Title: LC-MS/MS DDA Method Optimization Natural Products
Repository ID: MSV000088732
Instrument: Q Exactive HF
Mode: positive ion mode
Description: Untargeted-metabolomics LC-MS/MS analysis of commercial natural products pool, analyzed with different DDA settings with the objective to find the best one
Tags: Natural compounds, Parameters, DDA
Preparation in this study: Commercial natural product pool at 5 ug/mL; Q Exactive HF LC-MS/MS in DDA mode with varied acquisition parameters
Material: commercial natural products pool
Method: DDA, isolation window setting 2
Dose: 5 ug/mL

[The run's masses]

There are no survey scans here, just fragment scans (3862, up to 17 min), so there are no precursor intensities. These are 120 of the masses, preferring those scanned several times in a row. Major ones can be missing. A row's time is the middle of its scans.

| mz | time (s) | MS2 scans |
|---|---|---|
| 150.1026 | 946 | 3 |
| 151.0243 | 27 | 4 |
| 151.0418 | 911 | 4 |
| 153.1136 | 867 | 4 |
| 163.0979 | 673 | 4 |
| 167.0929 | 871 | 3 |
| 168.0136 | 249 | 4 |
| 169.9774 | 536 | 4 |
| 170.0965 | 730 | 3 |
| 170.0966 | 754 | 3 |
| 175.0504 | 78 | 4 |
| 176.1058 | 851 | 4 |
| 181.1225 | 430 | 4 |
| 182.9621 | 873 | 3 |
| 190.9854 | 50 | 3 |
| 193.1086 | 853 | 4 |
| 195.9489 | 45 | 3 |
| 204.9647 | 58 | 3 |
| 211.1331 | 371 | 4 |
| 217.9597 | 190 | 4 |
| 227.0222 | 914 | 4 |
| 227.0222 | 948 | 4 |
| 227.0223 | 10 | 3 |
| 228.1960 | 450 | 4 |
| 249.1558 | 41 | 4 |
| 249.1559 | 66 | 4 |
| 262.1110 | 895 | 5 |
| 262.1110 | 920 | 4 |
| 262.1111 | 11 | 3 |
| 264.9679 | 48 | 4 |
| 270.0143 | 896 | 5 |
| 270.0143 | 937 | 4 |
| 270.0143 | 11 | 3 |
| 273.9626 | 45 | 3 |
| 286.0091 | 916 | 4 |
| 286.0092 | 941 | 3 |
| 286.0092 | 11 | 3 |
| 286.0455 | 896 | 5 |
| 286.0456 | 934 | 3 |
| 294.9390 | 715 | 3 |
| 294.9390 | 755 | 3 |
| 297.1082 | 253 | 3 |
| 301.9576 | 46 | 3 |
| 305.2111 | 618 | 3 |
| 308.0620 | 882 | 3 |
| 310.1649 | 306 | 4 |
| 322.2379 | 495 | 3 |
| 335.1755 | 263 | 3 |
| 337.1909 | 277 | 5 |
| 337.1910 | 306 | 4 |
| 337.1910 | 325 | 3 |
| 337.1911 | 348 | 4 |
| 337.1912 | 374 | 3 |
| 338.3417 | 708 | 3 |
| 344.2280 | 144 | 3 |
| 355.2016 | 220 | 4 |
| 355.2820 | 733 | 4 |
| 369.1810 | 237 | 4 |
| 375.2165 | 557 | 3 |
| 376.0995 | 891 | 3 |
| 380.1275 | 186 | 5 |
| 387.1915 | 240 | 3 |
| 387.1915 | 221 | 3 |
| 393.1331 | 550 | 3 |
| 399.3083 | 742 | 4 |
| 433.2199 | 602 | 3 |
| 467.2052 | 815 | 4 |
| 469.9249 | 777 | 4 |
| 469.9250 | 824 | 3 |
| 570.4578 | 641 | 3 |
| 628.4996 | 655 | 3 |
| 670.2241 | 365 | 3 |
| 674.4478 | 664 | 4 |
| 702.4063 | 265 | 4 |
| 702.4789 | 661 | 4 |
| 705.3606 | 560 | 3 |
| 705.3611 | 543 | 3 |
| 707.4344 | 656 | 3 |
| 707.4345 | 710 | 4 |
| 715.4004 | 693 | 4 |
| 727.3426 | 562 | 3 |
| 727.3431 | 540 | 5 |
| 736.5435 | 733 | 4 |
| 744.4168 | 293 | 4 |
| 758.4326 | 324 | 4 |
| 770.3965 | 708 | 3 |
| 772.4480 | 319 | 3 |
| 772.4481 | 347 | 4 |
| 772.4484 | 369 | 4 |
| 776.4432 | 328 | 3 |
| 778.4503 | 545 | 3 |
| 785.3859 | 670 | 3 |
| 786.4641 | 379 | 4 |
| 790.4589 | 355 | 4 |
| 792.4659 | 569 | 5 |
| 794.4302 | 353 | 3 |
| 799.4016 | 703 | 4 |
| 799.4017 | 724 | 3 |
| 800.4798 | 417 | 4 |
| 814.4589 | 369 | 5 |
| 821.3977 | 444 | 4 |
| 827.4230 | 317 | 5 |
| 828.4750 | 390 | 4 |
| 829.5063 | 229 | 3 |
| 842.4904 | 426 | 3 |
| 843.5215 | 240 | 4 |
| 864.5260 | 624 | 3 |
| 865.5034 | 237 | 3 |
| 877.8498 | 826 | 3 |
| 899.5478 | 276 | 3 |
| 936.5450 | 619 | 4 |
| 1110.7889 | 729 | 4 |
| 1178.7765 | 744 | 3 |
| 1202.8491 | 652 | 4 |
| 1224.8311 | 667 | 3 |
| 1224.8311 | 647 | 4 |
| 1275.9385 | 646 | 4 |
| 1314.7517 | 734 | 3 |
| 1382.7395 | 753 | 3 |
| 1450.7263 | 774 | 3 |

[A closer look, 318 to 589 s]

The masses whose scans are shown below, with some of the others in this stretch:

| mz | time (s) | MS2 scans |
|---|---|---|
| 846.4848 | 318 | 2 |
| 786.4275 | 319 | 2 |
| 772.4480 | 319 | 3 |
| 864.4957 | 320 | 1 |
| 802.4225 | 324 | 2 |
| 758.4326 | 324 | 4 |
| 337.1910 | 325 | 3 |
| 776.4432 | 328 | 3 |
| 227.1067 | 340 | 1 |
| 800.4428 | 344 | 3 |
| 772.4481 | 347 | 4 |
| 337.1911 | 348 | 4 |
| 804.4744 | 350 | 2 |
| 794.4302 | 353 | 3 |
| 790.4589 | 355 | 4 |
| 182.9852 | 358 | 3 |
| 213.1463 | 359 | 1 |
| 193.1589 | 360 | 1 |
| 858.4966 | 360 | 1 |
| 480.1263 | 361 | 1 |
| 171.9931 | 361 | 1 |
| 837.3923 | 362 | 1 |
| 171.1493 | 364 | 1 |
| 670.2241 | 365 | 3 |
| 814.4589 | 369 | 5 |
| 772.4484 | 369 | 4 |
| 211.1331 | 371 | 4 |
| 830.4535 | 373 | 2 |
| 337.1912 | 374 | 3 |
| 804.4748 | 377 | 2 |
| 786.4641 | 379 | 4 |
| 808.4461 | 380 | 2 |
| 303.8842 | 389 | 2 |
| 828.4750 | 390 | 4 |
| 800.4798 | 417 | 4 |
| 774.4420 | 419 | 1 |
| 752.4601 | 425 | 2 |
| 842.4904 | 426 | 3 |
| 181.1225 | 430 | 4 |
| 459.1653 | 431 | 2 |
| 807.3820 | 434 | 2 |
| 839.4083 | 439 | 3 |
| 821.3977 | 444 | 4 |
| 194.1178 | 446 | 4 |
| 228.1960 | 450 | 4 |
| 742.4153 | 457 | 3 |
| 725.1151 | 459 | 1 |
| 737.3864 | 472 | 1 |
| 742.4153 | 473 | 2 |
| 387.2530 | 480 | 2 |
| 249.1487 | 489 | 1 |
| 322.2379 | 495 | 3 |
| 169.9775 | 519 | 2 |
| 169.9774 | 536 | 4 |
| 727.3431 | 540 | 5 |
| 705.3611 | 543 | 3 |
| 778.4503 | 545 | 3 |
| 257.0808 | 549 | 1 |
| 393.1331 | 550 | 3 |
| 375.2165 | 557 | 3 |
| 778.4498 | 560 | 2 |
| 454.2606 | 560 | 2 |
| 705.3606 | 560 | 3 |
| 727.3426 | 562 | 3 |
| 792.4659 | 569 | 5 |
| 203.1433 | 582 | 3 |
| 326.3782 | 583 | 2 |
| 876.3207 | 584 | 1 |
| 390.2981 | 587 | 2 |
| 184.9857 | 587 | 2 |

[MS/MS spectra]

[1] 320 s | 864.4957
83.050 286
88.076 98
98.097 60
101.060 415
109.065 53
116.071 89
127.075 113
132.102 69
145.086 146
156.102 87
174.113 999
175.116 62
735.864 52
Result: C42H74NO17+; most likely C42H73NO17 as [M+H]+. No structure assigned.
Peak formulas, by exact mass: 174.113: C8H16NO3+ | 156.102: C8H14NO2+ | 145.086: C7H13O3+ | 132.102: C6H14NO2+ | 127.075: C7H11O2+ | 116.071: C5H10NO2+ | 109.065: C7H9O+ | 101.060: C5H9O2+ | 98.097: C6H12N+ | 88.076: C4H10NO+ | 83.050: C5H7O+

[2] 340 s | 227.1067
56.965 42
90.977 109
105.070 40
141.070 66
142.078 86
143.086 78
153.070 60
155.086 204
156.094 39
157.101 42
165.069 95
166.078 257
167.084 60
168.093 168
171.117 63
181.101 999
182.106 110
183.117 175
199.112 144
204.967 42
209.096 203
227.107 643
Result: The ion is C15H15O2+.
Peak formulas, by exact mass: 227.107: precursor | 209.096: C15H13O+ (H2O lost) | 199.112: C14H15O+ (CO lost) | 183.117: C14H15+ (CO2 lost) | 181.101: C14H13+ (CH2O2 lost) | 171.117: C13H15+ (C2O2 lost) | 168.093: C13H12+• | 166.078: C13H10+• | 165.069: C13H9+ (C2H6O2 lost) | 157.101: C12H13+ (C3H2O2 lost) | 155.086: C12H11+ (C3H4O2 lost) | 153.070: C12H9+ (C3H6O2 lost) | 143.086: C11H11+ (C4H4O2 lost) | 141.070: C11H9+ (C4H6O2 lost) | 105.070: C8H9+

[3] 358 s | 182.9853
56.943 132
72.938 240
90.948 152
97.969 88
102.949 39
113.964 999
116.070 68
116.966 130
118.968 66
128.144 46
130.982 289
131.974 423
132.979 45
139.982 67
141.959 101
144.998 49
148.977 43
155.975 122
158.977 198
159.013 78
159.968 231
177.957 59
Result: Reads as inorganic or metal-containing ion.

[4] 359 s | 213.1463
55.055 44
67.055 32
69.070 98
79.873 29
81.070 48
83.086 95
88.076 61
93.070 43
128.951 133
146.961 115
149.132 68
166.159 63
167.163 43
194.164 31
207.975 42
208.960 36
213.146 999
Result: Unassigned.

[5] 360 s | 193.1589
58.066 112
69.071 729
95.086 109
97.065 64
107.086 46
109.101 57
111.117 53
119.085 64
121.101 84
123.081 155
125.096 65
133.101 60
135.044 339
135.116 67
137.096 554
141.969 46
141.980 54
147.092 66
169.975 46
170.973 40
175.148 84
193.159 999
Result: [M+H]+ of C13H20O; best candidate, uncertain: Ionone, CC(=O)C=CC1C(C)=CCCC1(C)C.
Peak formulas, by exact mass: 193.159: precursor | 175.148: C13H19+ (H2O lost) | 137.096: C9H13O+ (C4H8 lost) | 135.116: C10H15+ (C3H6O lost) | 133.101: C10H13+ (C3H8O lost) | 125.096: C8H13O+ (C5H8 lost) | 123.081: C8H11O+ (C5H10 lost) | 121.101: C9H13+ (C4H8O lost) | 119.085: C9H11+ (C4H10O lost) | 111.117: C8H15+ (C5H6O lost) | 109.101: C8H13+ (C5H8O lost) | 107.086: C8H11+ (C5H10O lost) | 97.065: C6H9O+ (C7H12 lost) | 95.086: C7H11+ (C6H10O lost) | 69.071: C5H9+
Ranked candidates for C13H20O [M+H]+: Ionone, CC(=O)C=CC1C(C)=CCCC1(C)C 55% | Cycloionone, CC1=CC=C2C(C)(C)CCCC2(C)O1 6% | not listed 39%

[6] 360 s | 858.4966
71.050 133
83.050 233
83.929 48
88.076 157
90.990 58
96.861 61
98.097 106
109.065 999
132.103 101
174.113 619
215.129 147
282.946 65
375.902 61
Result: Low-mass fragments fit 174.113 C8H16NO3+, 109.065 C7H9O+, 98.097 C6H12N+, 88.076 C4H10NO+, 83.050 C5H7O+.

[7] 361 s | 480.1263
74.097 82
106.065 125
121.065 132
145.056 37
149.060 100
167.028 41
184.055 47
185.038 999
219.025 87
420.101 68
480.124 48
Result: Low-mass fragments fit 121.065 C8H9O+, 106.065 C7H8N+, 74.097 C4H12N+.

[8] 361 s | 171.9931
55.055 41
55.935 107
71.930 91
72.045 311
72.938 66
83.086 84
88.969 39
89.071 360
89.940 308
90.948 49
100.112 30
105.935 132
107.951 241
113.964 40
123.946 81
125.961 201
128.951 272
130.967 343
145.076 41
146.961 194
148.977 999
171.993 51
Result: Reads as inorganic or metal-containing ion.

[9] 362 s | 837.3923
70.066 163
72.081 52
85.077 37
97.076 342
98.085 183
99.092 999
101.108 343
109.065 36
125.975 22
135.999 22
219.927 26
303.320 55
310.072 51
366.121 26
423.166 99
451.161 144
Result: C43H57N4O13+; most likely C43H56N4O13 as [M+H]+. No structure assigned.
Peak formulas, by exact mass: 310.072: C17H12NO5+ | 101.108: C5H13N2+ | 99.092: C5H11N2+ | 97.076: C5H9N2+ | 72.081: C4H10N+ | 70.066: C4H8N+
Ranked candidates for C43H56N4O13 [M+H]+: COC1C=COC2(C)Oc3c(C)c(O)c4c(O)c(c(C=NN5CCN(C)CC5)c(O)c4c3C2=O)NC(=O)C(C)=CC=CC(C)(O)C(=O)C(C)C(O)C(C)C(OC(C)=O)C1C 16% | not listed 84%

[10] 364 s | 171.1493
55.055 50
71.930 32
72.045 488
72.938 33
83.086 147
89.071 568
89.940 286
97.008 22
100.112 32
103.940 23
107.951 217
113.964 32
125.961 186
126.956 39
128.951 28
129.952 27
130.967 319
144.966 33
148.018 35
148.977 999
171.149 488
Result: Tentative composition C9H19N2O+.

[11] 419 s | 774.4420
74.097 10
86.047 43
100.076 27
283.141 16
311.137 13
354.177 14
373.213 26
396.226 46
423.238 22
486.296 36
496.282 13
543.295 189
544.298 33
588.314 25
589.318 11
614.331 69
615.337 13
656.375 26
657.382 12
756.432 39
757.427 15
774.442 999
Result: C41H61N5NaO8+; most likely C41H61N5O8 as [M+Na]+. No structure assigned.
Peak formulas, by exact mass: 774.442: precursor | 756.432: C41H59N5NaO7+ (H2O lost) | 656.375: C33H53N4NaO8+• | 614.331: C33H45N5NaO5+ | 588.314: C28H45N4NaO8+• | 396.226: C21H31N3NaO3+ | 373.213: C21H29N2O4+ | 354.177: C15H24N5O5+ | 311.137: C16H20N2NaO3+ | 283.141: C12H19N4O4+ | 100.076: C5H10NO+ | 74.097: C4H12N+

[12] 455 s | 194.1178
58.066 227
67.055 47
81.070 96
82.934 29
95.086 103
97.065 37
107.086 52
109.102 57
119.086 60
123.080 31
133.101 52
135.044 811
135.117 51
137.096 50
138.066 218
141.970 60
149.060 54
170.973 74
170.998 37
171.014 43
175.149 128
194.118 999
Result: The ion is C11H16NO2+.
Peak formulas, by exact mass: 194.118: precursor | 149.060: C9H9O2+ (C2H7N lost) | 137.096: C9H13O+ (C2H3NO lost) | 135.117: C10H15+ (CHNO2 lost) | 135.044: C8H7O2+ (C3H9N lost) | 133.101: C10H13+ (CH3NO2 lost) | 119.086: C9H11+ (C2H5NO2 lost) | 109.102: C8H13+ (C3H3NO2 lost) | 107.086: C8H11+ (C3H5NO2 lost) | 97.065: C6H9O+ (C5H7NO lost) | 95.086: C7H11+ (C4H5NO2 lost) | 81.070: C6H9+ | 67.055: C5H7+ | 58.066: C3H8N+
Ranked candidates: (3-carboxyphenyl)methyl-trimethylazanium, C[N+](C)(C)Cc1cccc(C(=O)O)c1 as [M]+ 24% | 1,3-Benzodioxolylbutanamine, CCC(N)Cc1ccc2c(c1)OCO2 as [M+H]+ 19% | (4-carboxyphenyl)methyl-trimethylazanium, C[N+](C)(C)Cc1ccc(C(=O)O)cc1 as [M]+ 7% | not listed 50%

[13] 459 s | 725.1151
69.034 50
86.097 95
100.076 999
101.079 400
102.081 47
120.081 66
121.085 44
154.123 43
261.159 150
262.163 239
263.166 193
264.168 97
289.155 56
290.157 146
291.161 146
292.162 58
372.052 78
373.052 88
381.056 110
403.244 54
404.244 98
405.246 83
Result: Low-mass fragments fit 120.081 C8H10N+, 100.076 C5H10NO+, 86.097 C5H12N+, 69.034 C4H5O+.

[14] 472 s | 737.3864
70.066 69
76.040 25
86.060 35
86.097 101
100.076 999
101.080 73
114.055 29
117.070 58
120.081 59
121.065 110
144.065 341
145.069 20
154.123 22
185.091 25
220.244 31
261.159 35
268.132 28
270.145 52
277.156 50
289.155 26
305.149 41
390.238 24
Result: Low-mass fragments fit 144.065 C6H10NO3+, 121.065 C8H9O+, 120.081 C8H10N+, 117.070 C9H9+, 100.076 C5H10NO+, 86.097 C5H12N+.

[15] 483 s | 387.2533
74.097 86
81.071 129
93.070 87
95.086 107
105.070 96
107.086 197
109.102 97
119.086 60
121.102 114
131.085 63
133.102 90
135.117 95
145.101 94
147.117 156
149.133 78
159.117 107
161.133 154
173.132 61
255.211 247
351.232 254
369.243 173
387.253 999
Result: [M+H]+, C24H34O4, CC12CCC(O)CC1CCC1C2CCC2(C)C(c3ccc(=O)oc3)CCC12O, Bufalin [level 2].
Peak formulas, by exact mass: 387.253: precursor | 369.243: C24H33O3+ (H2O lost) | 351.232: C24H31O2+ (2 H2O lost) | 255.211: C19H27+ | 173.132: C13H17+ | 161.133: C12H17+ | 159.117: C12H15+ | 149.133: C11H17+ | 147.117: C11H15+ | 145.101: C11H13+ | 135.117: C10H15+ | 133.102: C10H13+ | 131.085: C10H11+ | 121.102: C9H13+ | 119.086: C9H11+ | 109.102: C8H13+ | 107.086: C8H11+ | 105.070: C8H9+ | 95.086: C7H11+ | 93.070: C7H9+ | 81.071: C6H9+

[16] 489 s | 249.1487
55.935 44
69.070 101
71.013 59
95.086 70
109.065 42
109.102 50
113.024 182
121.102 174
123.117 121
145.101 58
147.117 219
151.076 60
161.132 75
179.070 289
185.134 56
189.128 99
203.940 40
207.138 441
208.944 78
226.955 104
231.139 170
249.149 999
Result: The ion is C15H21O3+.
Peak formulas, by exact mass: 249.149: precursor | 231.139: C15H19O2+ (H2O lost) | 207.138: C13H19O2+ (C2H2O lost) | 189.128: C13H17O+ (C2H4O2 lost) | 179.070: C10H11O3+ (C5H10 lost) | 161.132: C12H17+ (C3H4O3 lost) | 151.076: C9H11O2+ (C6H10O lost) | 147.117: C11H15+ | 145.101: C11H13+ | 123.117: C9H15+ | 121.102: C9H13+ | 113.024: C5H5O3+ | 109.102: C8H13+ | 109.065: C7H9O+ | 95.086: C7H11+ | 71.013: C3H3O2+ | 69.070: C5H9+

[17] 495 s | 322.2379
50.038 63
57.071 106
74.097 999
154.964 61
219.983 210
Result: The ion is C19H32NO3+.
Peak formulas, by exact mass: 74.097: C4H12N+ | 57.071: C4H9+
Ranked candidates for C19H32NO3 [M]+: CC[N+](C)(C)CC1C(=O)OC23C(CCC4(C)OC42)C(C)CCC13 27% | not listed 73%

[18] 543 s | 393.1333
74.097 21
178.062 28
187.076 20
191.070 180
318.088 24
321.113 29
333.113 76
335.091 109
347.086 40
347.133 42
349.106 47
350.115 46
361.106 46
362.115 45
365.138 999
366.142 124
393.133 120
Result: Putatively Tephrosin (C23H22O7, [M+H-H2O]+): COc1cc2c(cc1OC)C1(O)C(=O)c3ccc4c(c3OC1CO2)C=CC(C)(C)O4 Alternative with the same formula: [IIN-based: Match] (C=C(C)C1Cc2c(ccc3c2OC2COc4cc(OC)c(OC)cc4C2(O)C3=O)O1).
Peak formulas, by exact mass: 393.133: precursor | 365.138: C22H21O5+ (CO lost) | 335.091: C20H15O5+ (C3H6O lost) | 333.113: C21H17O4+ (C2H4O2 lost) | 321.113: C20H17O4+ (C3H4O2 lost) | 191.070: C11H11O3+ | 187.076: C12H11O2+

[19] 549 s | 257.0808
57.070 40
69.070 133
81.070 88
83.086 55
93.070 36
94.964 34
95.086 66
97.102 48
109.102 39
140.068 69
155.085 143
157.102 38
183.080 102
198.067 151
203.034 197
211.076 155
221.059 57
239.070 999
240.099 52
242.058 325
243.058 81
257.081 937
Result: The ion is C15H13O4+.
Peak formulas, by exact mass: 257.081: precursor | 242.058: C14H10O4+• | 239.070: C15H11O3+ (H2O lost) | 211.076: C14H11O2+ (CH2O2 lost) | 203.034: C11H7O4+ (C4H6 lost) | 198.067: C13H10O2+• | 183.080: C13H11O+ (C2H2O3 lost) | 155.085: C12H11+

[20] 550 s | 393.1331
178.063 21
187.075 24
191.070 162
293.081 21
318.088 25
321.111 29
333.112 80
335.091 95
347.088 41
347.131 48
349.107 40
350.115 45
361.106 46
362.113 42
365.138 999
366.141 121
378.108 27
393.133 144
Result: Tephrosin, C23H22O7, [M+H-H2O]+, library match (level 2). SMILES COc1cc2c(cc1OC)C1(O)C(=O)c3ccc4c(c3OC1CO2)C=CC(C)(C)O4 Could also be [IIN-based: Match] (C=C(C)C1Cc2c(ccc3c2OC2COc4cc(OC)c(OC)cc4C2(O)C3=O)O1).
Peak formulas, by exact mass: 393.133: precursor | 365.138: C22H21O5+ (CO lost) | 349.107: C21H17O5+ (C2H4O lost) | 335.091: C20H15O5+ (C3H6O lost) | 333.112: C21H17O4+ (C2H4O2 lost) | 293.081: C18H13O4+ | 191.070: C11H11O3+ | 187.075: C12H11O2+

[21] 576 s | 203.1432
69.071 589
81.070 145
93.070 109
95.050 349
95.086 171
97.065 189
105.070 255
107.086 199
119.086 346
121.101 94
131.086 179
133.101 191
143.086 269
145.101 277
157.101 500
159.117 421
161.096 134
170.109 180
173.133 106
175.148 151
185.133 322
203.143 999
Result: The ion is C14H19O+.
Peak formulas, by exact mass: 203.143: precursor | 185.133: C14H17+ (H2O lost) | 175.148: C13H19+ (CO lost) | 173.133: C13H17+ (CH2O lost) | 170.109: C13H14+• | 161.096: C11H13O+ (C3H6 lost) | 159.117: C12H15+ (C2H4O lost) | 157.101: C12H13+ (C2H6O lost) | 145.101: C11H13+ (C3H6O lost) | 143.086: C11H11+ (C3H8O lost) | 133.101: C10H13+ (C4H6O lost) | 131.086: C10H11+ (C4H8O lost) | 121.101: C9H13+ (C5H6O lost) | 119.086: C9H11+ (C5H8O lost) | 107.086: C8H11+ (C6H8O lost) | 105.070: C8H9+ (C6H10O lost) | 97.065: C6H9O+ | 95.086: C7H11+ | 95.050: C6H7O+ | 93.070: C7H9+ | 81.070: C6H9+ | 69.071: C5H9+

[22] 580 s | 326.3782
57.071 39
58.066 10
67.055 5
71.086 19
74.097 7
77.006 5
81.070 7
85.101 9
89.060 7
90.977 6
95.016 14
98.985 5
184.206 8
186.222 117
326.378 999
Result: Didecyl-dimethylammonium, CCCCCCCCCC[N+](C)(C)CCCCCCCCCC or a close isomer (C22H48N, [M]+). Class: Organonitrogen compounds.
Peak formulas, by exact mass: 326.378: precursor | 186.222: C12H28N+ | 184.206: C12H26N+ | 85.101: C6H13+ | 74.097: C4H12N+ | 71.086: C5H11+ | 58.066: C3H8N+ | 57.071: C4H9+

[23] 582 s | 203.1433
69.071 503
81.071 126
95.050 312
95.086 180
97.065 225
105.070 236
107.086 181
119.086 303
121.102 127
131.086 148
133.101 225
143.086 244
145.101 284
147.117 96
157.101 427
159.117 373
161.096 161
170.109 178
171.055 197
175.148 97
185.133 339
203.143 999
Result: The ion is C14H19O+.
Peak formulas, by exact mass: 203.143: precursor | 185.133: C14H17+ (H2O lost) | 175.148: C13H19+ (CO lost) | 170.109: C13H14+• | 161.096: C11H13O+ (C3H6 lost) | 159.117: C12H15+ (C2H4O lost) | 157.101: C12H13+ (C2H6O lost) | 147.117: C11H15+ (C3H4O lost) | 145.101: C11H13+ (C3H6O lost) | 143.086: C11H11+ (C3H8O lost) | 133.101: C10H13+ (C4H6O lost) | 131.086: C10H11+ (C4H8O lost) | 121.102: C9H13+ (C5H6O lost) | 119.086: C9H11+ (C5H8O lost) | 107.086: C8H11+ (C6H8O lost) | 105.070: C8H9+ (C6H10O lost) | 97.065: C6H9O+ | 95.086: C7H11+ | 95.050: C6H7O+ | 81.071: C6H9+ | 69.071: C5H9+

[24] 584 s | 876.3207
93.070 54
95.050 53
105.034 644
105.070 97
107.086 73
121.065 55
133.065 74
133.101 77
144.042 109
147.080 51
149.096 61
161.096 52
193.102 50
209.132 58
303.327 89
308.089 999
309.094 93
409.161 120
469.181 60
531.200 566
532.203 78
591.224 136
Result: Formula C47H51NO14, ion [M+Na]+. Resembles Paclitaxel (CC(=O)OC1C(=O)C2(C)C(O)CC3OCC3(OC(C)=O)C2C(OC(=O)c2ccccc2)C2(O)CC(OC(=O)C(O)C(NC(=O)c3ccccc3)c3ccccc3)C(C)=C1C2(C)C) but not peak for peak; possibly an isomer. The spectrum does not separate it from Taxol (CC(=O)OC1=C2C(C)C(OC(=O)C(O)C(NC(=O)c3ccccc3)c3ccccc3)CC(O)(C(OC(=O)c3ccccc3)C3C4(OC(C)=O)COC4CC(O)C3(C)C1=O)C2(C)C).
Peak formulas, by exact mass: 591.224: C33H35O10+ | 531.200: C29H32NaO8+ | 469.181: C33H25O3+ | 308.089: C16H15NNaO4+ | 193.102: C15H13+ | 147.080: C10H11O+ | 133.101: C10H13+ | 133.065: C9H9O+ | 121.065: C8H9O+ | 107.086: C8H11+ | 105.070: C8H9+ | 105.034: C7H5O+ | 95.050: C6H7O+ | 93.070: C7H9+

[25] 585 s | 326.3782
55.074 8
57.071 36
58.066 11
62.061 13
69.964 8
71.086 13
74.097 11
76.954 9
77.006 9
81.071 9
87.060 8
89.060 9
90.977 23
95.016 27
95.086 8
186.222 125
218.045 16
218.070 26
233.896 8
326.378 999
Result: The ion is C22H48N+. Class: Organonitrogen compounds.
Peak formulas, by exact mass: 326.378: precursor | 186.222: C12H28N+ | 74.097: C4H12N+ | 71.086: C5H11+ | 58.066: C3H8N+ | 57.071: C4H9+

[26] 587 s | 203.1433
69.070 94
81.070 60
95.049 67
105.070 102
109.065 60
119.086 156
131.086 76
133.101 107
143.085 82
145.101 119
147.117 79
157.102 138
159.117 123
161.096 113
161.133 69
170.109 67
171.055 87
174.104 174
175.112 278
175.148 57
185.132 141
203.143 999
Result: The ion is C14H19O+.
Peak formulas, by exact mass: 203.143: precursor | 185.132: C14H17+ (H2O lost) | 175.148: C13H19+ (CO lost) | 175.112: C12H15O+ (C2H4 lost) | 174.104: C12H14O+• | 170.109: C13H14+• | 161.133: C12H17+ (C2H2O lost) | 161.096: C11H13O+ (C3H6 lost) | 159.117: C12H15+ (C2H4O lost) | 157.102: C12H13+ (C2H6O lost) | 147.117: C11H15+ (C3H4O lost) | 145.101: C11H13+ (C3H6O lost) | 143.085: C11H11+ (C3H8O lost) | 133.101: C10H13+ (C4H6O lost) | 131.086: C10H11+ (C4H8O lost) | 119.086: C9H11+ (C5H8O lost) | 109.065: C7H9O+ (C7H10 lost) | 105.070: C8H9+ (C6H10O lost) | 95.049: C6H7O+ | 81.070: C6H9+ | 69.070: C5H9+

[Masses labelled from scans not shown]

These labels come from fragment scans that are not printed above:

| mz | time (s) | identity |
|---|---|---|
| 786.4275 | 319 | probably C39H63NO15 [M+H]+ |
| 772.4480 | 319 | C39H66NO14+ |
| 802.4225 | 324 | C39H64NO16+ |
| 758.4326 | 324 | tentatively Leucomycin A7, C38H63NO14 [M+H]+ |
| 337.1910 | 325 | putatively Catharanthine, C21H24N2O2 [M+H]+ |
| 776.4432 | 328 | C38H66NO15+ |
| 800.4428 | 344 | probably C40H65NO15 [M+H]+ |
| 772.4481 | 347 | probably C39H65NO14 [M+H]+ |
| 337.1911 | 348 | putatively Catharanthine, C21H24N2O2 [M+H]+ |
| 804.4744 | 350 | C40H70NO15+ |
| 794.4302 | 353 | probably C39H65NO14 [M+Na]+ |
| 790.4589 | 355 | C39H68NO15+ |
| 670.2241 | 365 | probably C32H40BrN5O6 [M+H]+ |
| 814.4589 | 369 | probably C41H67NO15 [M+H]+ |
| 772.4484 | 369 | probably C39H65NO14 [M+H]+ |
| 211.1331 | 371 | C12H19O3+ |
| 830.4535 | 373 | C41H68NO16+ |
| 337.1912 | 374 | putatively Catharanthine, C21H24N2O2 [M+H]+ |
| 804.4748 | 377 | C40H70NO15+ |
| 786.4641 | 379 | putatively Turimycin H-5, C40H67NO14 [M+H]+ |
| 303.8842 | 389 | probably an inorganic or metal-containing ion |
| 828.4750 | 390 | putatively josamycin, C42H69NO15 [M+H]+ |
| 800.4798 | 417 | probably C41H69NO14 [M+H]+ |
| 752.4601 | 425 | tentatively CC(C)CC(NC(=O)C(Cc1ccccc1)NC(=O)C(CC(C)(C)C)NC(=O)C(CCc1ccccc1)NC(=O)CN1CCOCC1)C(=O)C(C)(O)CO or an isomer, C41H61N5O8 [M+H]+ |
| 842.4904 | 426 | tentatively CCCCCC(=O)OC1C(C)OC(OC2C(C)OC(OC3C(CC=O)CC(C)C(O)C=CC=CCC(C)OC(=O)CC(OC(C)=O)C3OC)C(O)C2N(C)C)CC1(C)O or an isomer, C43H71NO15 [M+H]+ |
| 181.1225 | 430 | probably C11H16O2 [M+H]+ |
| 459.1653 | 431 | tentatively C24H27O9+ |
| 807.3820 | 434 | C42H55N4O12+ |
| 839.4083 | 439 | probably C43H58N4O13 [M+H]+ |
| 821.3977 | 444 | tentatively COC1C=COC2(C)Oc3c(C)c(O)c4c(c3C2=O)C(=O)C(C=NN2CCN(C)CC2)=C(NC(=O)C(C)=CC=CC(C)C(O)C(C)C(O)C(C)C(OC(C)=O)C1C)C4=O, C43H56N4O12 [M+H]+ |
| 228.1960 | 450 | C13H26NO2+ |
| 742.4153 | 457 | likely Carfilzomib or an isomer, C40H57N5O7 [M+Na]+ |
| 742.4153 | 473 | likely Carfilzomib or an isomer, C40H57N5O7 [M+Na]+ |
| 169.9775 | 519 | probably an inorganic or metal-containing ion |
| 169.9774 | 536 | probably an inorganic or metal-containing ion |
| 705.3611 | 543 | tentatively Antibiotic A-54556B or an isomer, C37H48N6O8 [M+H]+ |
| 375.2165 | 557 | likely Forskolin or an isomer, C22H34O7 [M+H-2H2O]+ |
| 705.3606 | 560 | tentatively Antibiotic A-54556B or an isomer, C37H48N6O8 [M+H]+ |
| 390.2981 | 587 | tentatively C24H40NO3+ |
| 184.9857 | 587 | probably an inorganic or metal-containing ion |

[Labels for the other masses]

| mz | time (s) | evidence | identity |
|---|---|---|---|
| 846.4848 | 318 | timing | probably [M+H-H2O]+ of the molecule that gives 864.4957 (C42H73NO17) |
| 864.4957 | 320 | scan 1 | probably C42H73NO17 [M+H]+ |
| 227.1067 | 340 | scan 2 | C15H15O2+ |
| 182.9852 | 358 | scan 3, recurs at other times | probably an inorganic or metal-containing ion (perhaps background, or a peak's tail) |
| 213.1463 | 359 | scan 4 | unknown |
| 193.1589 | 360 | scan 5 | tentatively Ionone, C13H20O [M+H]+ |
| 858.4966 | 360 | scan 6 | unknown |
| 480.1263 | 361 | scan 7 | unknown |
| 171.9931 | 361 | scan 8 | probably an inorganic or metal-containing ion |
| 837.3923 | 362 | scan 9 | probably C43H56N4O13 [M+H]+ |
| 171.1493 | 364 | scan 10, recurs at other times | tentatively C9H19N2O+ (perhaps background, or a peak's tail) |
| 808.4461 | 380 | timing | probably [M+Na]+ of the molecule that gives 786.4641 (putatively Turimycin H-5) |
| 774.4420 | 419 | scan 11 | probably C41H61N5O8 [M+Na]+ |
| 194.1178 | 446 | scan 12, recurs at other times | C11H16NO2+ (perhaps background, or a peak's tail) |
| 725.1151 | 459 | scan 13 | unknown |
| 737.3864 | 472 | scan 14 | unknown |
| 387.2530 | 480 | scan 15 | putatively Bufalin, C24H34O4 [M+H]+ |
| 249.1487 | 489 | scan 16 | C15H21O3+ |
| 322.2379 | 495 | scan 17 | C19H32NO3+ |
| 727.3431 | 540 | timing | probably [M+Na]+ of the molecule that gives 705.3611 (tentatively Antibiotic A-54556B or an isomer) |
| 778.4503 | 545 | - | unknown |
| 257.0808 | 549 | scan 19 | C15H13O4+ |
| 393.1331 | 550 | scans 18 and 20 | putatively Tephrosin or an isomer, C23H22O7 [M+H-H2O]+ |
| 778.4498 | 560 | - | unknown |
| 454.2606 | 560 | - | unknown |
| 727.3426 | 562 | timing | probably [M+Na]+ of the molecule that gives 705.3606 (tentatively Antibiotic A-54556B or an isomer) |
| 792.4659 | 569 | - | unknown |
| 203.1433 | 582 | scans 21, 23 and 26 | C14H19O+ |
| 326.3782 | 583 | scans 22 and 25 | Didecyl-dimethylammonium or an isomer, C22H48N [M]+, usually a lab contaminant |
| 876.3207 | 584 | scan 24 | tentatively Paclitaxel or an isomer, C47H51NO14 [M+Na]+ |

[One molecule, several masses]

- At 320 s, 2 masses probably come from one molecule, C42H73NO17: 864.4957 [M+H]+ and 846.4848 [M+H-H2O]+.
- At 379 s, 2 masses probably come from one molecule, putatively Turimycin H-5 (C40H67NO14): 786.4641 [M+H]+ and 808.4461 [M+Na]+.
- At 543 s, 2 masses probably come from one molecule, tentatively Antibiotic A-54556B or an isomer (C37H48N6O8): 705.3611 [M+H]+ and 727.3431 [M+Na]+.
- At 560 s, 2 masses probably come from one molecule, tentatively Antibiotic A-54556B or an isomer (C37H48N6O8): 705.3606 [M+H]+ and 727.3426 [M+Na]+.